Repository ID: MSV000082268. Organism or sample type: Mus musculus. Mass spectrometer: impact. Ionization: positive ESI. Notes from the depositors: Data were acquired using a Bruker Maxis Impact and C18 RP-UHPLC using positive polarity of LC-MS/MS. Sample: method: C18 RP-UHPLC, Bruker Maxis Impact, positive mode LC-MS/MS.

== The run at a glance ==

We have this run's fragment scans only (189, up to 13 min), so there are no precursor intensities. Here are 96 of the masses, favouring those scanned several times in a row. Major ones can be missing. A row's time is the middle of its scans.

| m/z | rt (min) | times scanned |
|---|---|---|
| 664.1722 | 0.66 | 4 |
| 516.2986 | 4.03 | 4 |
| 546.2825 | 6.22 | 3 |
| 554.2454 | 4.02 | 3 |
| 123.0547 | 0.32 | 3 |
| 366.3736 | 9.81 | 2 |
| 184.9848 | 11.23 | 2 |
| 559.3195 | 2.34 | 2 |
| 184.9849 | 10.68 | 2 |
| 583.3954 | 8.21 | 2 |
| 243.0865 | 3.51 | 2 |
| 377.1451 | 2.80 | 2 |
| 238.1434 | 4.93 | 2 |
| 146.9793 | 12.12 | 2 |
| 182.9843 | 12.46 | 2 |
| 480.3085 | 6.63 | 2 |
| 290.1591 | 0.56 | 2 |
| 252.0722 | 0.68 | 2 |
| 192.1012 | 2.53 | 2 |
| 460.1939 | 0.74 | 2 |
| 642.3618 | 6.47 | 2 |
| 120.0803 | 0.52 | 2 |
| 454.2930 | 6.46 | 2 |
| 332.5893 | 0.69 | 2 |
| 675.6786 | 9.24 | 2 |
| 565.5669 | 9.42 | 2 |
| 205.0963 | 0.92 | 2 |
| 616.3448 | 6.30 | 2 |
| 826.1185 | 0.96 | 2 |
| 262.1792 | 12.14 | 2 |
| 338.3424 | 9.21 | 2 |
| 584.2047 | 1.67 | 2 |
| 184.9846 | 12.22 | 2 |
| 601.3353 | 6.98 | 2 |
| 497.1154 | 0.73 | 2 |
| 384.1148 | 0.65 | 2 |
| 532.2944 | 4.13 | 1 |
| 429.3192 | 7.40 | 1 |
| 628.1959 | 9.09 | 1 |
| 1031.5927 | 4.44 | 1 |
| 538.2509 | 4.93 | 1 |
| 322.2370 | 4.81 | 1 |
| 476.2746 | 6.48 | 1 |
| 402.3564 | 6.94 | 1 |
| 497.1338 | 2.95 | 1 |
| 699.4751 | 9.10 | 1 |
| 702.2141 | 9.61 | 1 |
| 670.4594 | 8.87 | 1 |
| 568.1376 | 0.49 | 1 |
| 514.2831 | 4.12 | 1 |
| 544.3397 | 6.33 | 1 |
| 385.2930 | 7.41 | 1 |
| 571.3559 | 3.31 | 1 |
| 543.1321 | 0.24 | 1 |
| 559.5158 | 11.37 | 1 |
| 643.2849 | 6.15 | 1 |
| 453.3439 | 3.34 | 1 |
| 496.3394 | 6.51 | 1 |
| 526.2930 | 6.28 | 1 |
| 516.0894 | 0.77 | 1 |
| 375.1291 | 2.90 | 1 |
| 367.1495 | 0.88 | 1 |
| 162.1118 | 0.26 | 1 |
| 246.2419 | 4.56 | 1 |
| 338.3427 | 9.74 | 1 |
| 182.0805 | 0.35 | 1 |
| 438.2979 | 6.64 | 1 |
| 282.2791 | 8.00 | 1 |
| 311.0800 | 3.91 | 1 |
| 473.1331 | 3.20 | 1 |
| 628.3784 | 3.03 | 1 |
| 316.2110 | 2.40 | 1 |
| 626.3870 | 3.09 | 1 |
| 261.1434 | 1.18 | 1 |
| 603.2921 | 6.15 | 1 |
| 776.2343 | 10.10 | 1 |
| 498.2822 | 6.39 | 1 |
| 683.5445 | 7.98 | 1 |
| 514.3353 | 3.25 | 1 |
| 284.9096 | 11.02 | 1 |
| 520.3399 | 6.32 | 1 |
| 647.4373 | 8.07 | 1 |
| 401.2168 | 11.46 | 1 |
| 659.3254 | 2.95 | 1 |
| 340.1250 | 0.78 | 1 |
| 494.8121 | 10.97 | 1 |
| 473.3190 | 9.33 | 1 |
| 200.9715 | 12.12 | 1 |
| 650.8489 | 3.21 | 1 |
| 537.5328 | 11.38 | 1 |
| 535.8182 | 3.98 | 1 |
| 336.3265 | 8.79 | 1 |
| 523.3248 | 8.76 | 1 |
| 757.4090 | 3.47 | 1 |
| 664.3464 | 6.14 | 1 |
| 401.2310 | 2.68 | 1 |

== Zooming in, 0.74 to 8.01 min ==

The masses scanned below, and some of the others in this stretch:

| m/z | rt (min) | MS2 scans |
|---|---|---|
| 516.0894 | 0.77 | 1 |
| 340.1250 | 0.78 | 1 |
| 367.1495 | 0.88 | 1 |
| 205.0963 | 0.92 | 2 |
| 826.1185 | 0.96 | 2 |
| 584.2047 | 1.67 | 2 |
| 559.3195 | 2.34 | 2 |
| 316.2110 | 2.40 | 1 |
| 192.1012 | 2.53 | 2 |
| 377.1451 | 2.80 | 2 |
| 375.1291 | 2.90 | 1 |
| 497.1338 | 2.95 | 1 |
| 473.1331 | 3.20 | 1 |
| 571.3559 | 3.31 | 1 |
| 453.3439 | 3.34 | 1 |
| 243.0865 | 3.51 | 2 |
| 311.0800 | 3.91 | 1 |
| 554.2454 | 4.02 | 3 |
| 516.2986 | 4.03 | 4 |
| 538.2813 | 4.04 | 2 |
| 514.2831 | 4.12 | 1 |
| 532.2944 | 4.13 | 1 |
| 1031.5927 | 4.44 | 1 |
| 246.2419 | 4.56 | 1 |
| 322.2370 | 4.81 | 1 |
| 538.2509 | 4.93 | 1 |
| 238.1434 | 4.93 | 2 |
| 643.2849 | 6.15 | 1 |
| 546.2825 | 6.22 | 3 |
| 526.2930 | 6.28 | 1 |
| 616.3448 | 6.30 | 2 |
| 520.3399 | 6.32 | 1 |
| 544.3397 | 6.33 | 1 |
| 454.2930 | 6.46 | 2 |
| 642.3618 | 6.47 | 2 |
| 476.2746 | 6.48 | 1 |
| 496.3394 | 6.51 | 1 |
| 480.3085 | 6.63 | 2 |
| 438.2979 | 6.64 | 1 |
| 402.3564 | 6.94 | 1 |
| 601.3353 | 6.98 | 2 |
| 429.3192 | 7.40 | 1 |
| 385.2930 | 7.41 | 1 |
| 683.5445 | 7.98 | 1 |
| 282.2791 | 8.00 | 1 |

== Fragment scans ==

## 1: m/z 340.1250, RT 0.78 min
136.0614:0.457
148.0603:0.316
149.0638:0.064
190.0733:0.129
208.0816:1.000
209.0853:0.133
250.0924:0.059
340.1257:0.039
Assigned ions: 250.0924 C10H12N5O3+, 136.0614 C5H6N5+. C13H18N5O6+; most likely C13H17N5O6 as [M+H]+. No structure assigned. Confidence 0.98.
Possible structures for C13H17N5O6 [M+H]+ (probability):
O=C(O)CCNc1ncnc2c1ncn2C1OC(CO)C(O)C1O (in silico), p=0.20
none of these, p=0.80

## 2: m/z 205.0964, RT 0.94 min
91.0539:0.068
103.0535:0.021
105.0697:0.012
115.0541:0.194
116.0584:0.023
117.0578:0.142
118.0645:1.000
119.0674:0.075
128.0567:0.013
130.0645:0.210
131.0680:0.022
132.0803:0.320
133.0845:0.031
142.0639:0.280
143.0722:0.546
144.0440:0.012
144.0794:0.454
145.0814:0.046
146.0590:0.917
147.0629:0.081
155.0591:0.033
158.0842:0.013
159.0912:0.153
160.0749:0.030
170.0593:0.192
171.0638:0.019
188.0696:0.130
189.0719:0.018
Fragments: 146.0590 C9H8NO+, 118.0645 C8H8N+. [M+H]+ of Tryptophan (C11H12N2O2); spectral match. NC(Cc1c[nH]c2ccccc12)C(=O)O

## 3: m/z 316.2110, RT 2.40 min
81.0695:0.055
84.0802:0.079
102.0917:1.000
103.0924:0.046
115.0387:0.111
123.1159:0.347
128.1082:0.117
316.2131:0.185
C16H30NO5+; most likely C16H29NO5 as [M+H]+. No structure assigned. Confidence 0.91. Class: Fatty Acyls.
Possible structures for C16H29NO5 [M+H]+ (probability):
COC(=O)CCC(=O)OCCN1C(C)(C)CC(O)CC1(C)C, p=0.11
CC1(C)CC(OC(=O)CCCC(=O)O)CC(C)(C)N1CCO (in silico), p=0.03
COC(=O)CCC(=O)OC1CC(C)(C)N(CCO)C(C)(C)C1 (in silico), p=0.03
none of these, p=0.83

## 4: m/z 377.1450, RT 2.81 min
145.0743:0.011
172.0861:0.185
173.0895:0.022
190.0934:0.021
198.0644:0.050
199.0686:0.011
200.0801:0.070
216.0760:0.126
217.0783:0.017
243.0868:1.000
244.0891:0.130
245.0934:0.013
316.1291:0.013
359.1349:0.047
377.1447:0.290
Fragments: 243.0868 C12H11N4O2+, 200.0801 C11H10N3O+, 172.0861 C10H10N3+. Neutral formula C17H20N4O6 ([M+H]+); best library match Riboflavin, SMILES Cc1cc2nc3c(=O)[nH]c(=O)nc-3n(CC(O)C(O)C(O)CO)c2cc1C. Compound class: Pteridines and derivatives.

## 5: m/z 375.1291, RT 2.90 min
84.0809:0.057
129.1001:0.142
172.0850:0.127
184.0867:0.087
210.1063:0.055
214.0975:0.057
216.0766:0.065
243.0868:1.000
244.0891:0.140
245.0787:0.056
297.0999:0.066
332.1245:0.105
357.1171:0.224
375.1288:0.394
Fragment formulas: 357.1171 C17H17N4O5+, 243.0868 C12H11N4O2+. C17H19N4O6+; most likely C17H18N4O6 as [M+H]+. No structure assigned. Confidence 0.93. Class: Pteridines and derivatives.
Possible structures for C17H18N4O6 [M+H]+ (probability):
Cc1cc2nc3c(=O)[nH]c(=O)nc-3n(CC(O)C(O)C(=O)CO)c2cc1C, p=0.27
Cc1cc2nc3c(=O)[nH]c(=O)nc-3n(CC3OC(O)C(O)C3O)c2cc1C, p=0.06
none of these, p=0.67

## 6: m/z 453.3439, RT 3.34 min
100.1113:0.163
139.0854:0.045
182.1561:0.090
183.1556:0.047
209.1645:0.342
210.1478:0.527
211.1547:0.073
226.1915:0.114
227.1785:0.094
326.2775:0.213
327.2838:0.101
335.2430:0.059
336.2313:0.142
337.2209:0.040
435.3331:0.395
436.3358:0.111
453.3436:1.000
Assigned product ions: 326.2775 C18H36N3O2+, 210.1478 C12H20NO2+, 209.1645 C12H21N2O+, 100.1113 C6H14N+. Ion formula C24H45N4O4+; adduct and structure open. Confidence 1.00. Class: Lactams.

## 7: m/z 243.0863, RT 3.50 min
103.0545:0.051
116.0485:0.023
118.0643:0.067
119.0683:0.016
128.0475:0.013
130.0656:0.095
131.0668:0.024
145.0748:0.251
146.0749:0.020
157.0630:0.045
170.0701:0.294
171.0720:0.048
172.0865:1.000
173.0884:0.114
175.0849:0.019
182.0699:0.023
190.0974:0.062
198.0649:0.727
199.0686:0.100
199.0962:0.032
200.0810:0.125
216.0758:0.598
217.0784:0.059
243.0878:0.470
[M+H]+, C12H10N4O2, Cc1cc2nc3[nH]c(=O)[nH]c(=O)c3nc2cc1C, lumichrome [level 2]

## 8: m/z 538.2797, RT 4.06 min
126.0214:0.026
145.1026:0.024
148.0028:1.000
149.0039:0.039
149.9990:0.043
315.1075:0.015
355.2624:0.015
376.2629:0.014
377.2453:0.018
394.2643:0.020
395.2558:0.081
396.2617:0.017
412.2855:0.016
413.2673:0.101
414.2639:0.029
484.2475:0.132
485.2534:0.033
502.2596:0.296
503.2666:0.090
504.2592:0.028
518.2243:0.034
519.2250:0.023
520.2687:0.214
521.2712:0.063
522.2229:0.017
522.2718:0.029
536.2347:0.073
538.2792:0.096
Peaks explained: 520.2687 C26H43NNaO6S+, 413.2673 C21H42NaO4S+, 395.2558 C21H40NaO3S+, 377.2453 C21H38NaO2S+. C26H45NO7S, seen as [M+Na]+. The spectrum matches Taurocholic acid, CC(CCC(=O)NCCS(=O)(=O)O)C1CCC2C3C(O)CC4CC(O)CCC4(C)C3CC(O)C12C (MSI level 2). Ambiguous: taurohyocholic acid (CC(CCC(=O)NCCS(=O)(=O)O)C1CCC2C3C(O)C(O)C4CC(O)CCC4(C)C3CCC12C) fits too. Class: Lipids and lipid-like molecules / Steroids and steroid derivatives.

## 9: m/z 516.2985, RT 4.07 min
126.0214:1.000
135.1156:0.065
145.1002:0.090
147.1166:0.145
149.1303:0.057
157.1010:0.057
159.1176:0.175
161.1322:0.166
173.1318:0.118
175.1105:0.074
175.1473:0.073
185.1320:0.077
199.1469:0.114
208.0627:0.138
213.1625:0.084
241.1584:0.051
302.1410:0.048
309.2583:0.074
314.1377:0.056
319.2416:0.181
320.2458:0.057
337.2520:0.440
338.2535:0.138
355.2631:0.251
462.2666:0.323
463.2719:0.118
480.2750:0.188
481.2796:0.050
Elutes with scan 8, and the two masses fit one molecule, C26H45NO7S, as [M+Na]+ there and [M+H]+ here. That would make the ion C26H46NO7S+.

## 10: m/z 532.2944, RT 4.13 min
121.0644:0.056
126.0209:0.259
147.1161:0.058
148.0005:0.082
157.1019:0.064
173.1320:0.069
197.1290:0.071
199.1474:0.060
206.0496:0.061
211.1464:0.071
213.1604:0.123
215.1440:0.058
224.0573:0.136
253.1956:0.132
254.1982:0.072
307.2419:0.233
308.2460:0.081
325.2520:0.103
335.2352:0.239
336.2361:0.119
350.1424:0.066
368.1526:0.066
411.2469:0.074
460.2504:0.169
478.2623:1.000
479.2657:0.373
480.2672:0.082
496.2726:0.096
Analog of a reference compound (CC(CCC(O)C(C)C(=O)NCCS(=O)(=O)O)C1CCC2C3C(O)CC4CC(O)CCC4(C)C3CC(O)C12C); mass difference -42.0470, -C3H6. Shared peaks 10, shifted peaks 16. Formula C26H45NO8S, [M+H]+. The scaffold is a hypothesis.

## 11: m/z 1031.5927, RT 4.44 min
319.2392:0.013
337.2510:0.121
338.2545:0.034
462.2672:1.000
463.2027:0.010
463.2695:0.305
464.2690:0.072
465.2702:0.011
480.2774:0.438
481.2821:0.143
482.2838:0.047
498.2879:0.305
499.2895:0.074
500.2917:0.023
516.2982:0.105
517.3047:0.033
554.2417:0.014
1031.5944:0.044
Ion formula C52H91N2O14S2+; adduct and structure open. Confidence 1.00. Class: Steroids and steroid derivatives.

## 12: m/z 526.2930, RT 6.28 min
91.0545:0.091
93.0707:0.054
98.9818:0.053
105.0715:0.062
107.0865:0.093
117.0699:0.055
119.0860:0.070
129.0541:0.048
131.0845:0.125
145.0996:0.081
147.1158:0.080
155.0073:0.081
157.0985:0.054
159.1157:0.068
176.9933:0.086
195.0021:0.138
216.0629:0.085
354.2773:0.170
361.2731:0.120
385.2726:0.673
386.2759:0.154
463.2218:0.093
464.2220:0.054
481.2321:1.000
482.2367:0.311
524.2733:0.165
Fragments: 481.2321 C25H38O7P+, 463.2218 C25H36O6P+, 385.2726 C25H37O3+, 361.2731 C23H37O3+, 354.2773 C24H36NO+, 131.0845 C10H11+. lysophosphatidylethanolamine; LPE 22:6; C27H44NO7P; [M+H]+.

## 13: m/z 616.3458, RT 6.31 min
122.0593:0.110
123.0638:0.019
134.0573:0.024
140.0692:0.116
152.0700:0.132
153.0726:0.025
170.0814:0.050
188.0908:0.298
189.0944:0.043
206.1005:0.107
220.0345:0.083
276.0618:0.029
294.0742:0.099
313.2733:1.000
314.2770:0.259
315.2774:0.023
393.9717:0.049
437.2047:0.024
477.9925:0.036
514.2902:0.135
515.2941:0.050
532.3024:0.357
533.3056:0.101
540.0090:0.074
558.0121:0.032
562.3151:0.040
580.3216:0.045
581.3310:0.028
Assigned product ions: 532.3024 C26H47NO8P+, 313.2733 C19H37O3+, 188.0908 C8H14NO4+. C27H55NO12P+; most likely C27H54NO12P as [M+H]+. No structure assigned. Confidence 0.92.
Possible structures for C27H54NO12P [M+H]+ (probability):
CCCCCCCCCCCCCCCC(=O)OCC(O)COP(=O)(O)OCCNCC1(O)OCC(O)C(O)C1O, p=0.41
CCCCCCCCCCCCCCCC(=O)OC(CO)COP(=O)(O)OCCNCC1(O)OCC(O)C(O)C1O, p=0.13
none of these, p=0.46

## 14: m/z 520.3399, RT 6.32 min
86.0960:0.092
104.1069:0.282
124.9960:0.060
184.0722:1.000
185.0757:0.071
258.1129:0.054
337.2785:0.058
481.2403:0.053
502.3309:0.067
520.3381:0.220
Peaks explained: 184.0722 C5H15NO4P+, 104.1069 C5H14NO+. [M+H]+ of LPC 18:2, C26H50NO7P (rule-based lipid annotation).

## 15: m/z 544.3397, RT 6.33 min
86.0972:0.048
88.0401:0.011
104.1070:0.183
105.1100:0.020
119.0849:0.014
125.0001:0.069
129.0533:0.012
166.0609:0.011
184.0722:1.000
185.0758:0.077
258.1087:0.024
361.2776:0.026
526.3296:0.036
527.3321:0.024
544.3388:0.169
Assigned product ions: 184.0722 C5H15NO4P+, 125.0001 C2H6O4P+, 104.1070 C5H14NO+. Lipid: LPC 20:4 (C28H50NO7P, [M+H]+).

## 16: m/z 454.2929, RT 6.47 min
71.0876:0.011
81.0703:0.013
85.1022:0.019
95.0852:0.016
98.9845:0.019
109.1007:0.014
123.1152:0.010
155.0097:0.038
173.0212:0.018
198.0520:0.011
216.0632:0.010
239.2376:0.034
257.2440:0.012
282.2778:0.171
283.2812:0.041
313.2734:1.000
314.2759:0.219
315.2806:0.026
Fragments are those of a lysophosphatidylethanolamine. Mass fits LPE 16:0, C21H44NO7P, as [M+H]+. The spectrum gives chain length, not branching or attachment site.

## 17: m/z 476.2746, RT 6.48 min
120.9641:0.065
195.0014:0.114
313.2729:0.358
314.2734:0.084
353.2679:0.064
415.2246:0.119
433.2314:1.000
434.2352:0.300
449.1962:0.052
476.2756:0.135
Elutes with scan 16, and together they fit one molecule, C21H44NO7P, as [M+H]+ there and [M+Na]+ here. Assigned product ions: 433.2314 C19H39NaO7P+, 313.2729 C19H37O3+, 195.0014 C3H9NaO6P+. [M+Na]+ of LPE 16:0, C21H44NO7P; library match, given at the level the spectrum supports. Branching and the place of the chain on the backbone are not determined.

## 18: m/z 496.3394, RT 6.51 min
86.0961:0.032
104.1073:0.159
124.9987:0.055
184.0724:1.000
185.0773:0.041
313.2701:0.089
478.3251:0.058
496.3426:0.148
Peaks explained: 184.0724 C5H15NO4P+, 104.1073 C5H14NO+. lysophosphatidylcholine; LPC 16:0; C24H50NO7P; [M+H]+.

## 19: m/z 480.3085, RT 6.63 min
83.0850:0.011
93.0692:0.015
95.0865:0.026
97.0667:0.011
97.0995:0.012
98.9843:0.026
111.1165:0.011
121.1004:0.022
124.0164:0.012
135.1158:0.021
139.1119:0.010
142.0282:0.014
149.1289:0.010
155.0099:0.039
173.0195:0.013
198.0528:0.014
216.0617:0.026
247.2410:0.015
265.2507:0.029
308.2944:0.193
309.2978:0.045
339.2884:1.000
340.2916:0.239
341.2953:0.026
[M+H]+ of LPE 18:1, C23H46NO7P (rule-based lipid annotation).

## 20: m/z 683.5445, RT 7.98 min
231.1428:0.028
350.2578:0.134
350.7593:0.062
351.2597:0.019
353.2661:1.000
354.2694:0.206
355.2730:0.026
Ion formula C38H76NaO8+; adduct and structure open. Confidence 0.99.

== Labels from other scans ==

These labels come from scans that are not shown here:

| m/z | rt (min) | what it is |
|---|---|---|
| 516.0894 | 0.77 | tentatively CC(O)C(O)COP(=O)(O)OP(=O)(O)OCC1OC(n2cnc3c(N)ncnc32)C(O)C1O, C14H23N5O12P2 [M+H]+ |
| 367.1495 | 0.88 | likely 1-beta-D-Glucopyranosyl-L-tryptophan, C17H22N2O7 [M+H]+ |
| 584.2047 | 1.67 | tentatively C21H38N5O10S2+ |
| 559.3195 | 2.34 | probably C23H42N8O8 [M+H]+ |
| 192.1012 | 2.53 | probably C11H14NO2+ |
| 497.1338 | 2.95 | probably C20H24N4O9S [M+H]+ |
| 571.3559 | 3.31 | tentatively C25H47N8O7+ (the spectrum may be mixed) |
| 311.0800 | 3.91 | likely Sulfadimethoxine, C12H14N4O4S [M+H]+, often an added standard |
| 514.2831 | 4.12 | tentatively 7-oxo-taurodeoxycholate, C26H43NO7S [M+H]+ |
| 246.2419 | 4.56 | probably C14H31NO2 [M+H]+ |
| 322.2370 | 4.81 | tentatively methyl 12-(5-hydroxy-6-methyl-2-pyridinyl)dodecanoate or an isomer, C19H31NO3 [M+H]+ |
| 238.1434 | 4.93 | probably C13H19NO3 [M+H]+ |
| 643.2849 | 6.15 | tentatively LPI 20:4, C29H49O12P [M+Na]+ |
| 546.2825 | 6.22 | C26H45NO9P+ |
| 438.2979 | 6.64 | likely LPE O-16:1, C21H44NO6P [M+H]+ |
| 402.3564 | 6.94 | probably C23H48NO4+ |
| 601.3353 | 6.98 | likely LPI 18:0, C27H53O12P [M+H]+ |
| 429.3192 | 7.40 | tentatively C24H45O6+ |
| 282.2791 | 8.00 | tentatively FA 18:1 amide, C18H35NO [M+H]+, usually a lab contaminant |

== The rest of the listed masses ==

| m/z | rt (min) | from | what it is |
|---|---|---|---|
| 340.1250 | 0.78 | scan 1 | probably C13H17N5O6 [M+H]+ |
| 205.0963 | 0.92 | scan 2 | putatively Tryptophan, C11H12N2O2 [M+H]+ |
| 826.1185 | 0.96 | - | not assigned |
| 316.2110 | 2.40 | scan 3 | probably C16H29NO5 [M+H]+ |
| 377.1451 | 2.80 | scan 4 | putatively Riboflavin, C17H20N4O6 [M+H]+ |
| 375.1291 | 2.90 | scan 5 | probably C17H18N4O6 [M+H]+ |
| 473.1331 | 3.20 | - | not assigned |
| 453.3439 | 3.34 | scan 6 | C24H45N4O4+ |
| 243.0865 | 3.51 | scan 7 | putatively lumichrome, C12H10N4O2 [M+H]+ |
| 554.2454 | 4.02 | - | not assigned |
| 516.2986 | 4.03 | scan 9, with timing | probably [M+H]+ of the molecule that gives 538.2813 (putatively Taurocholic acid or an isomer) |
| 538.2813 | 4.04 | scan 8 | putatively Taurocholic acid or an isomer, C26H45NO7S [M+Na]+ |
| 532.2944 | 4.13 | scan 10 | probably C26H45NO8S [M+H]+ |
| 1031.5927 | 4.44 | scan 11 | C52H91N2O14S2+ |
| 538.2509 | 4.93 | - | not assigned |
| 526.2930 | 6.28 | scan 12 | LPE 22:6, C27H44NO7P [M+H]+ |
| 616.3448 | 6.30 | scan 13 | probably C27H54NO12P [M+H]+ |
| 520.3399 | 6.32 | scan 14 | LPC 18:2, C26H50NO7P [M+H]+ |
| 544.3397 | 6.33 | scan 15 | LPC 20:4, C28H50NO7P [M+H]+ |
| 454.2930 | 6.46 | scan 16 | LPE 16:0, C21H44NO7P [M+H]+ |
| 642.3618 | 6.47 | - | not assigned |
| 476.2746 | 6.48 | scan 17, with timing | probably [M+Na]+ of the molecule that gives 454.2930 (LPE 16:0) |
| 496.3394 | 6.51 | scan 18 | LPC 16:0, C24H50NO7P [M+H]+ |
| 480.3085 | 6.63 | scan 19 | LPE 18:1, C23H46NO7P [M+H]+ |
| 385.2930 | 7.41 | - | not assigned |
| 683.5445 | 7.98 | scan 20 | C38H76NaO8+ |

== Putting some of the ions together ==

- At 4.04 min, 2 masses probably come from one molecule, putatively Taurocholic acid or an isomer (C26H45NO7S): 538.2813 [M+Na]+ and 516.2986 [M+H]+.
- At 6.46 min, 2 masses probably come from one molecule, LPE 16:0 (C21H44NO7P): 454.2930 [M+H]+ and 476.2746 [M+Na]+.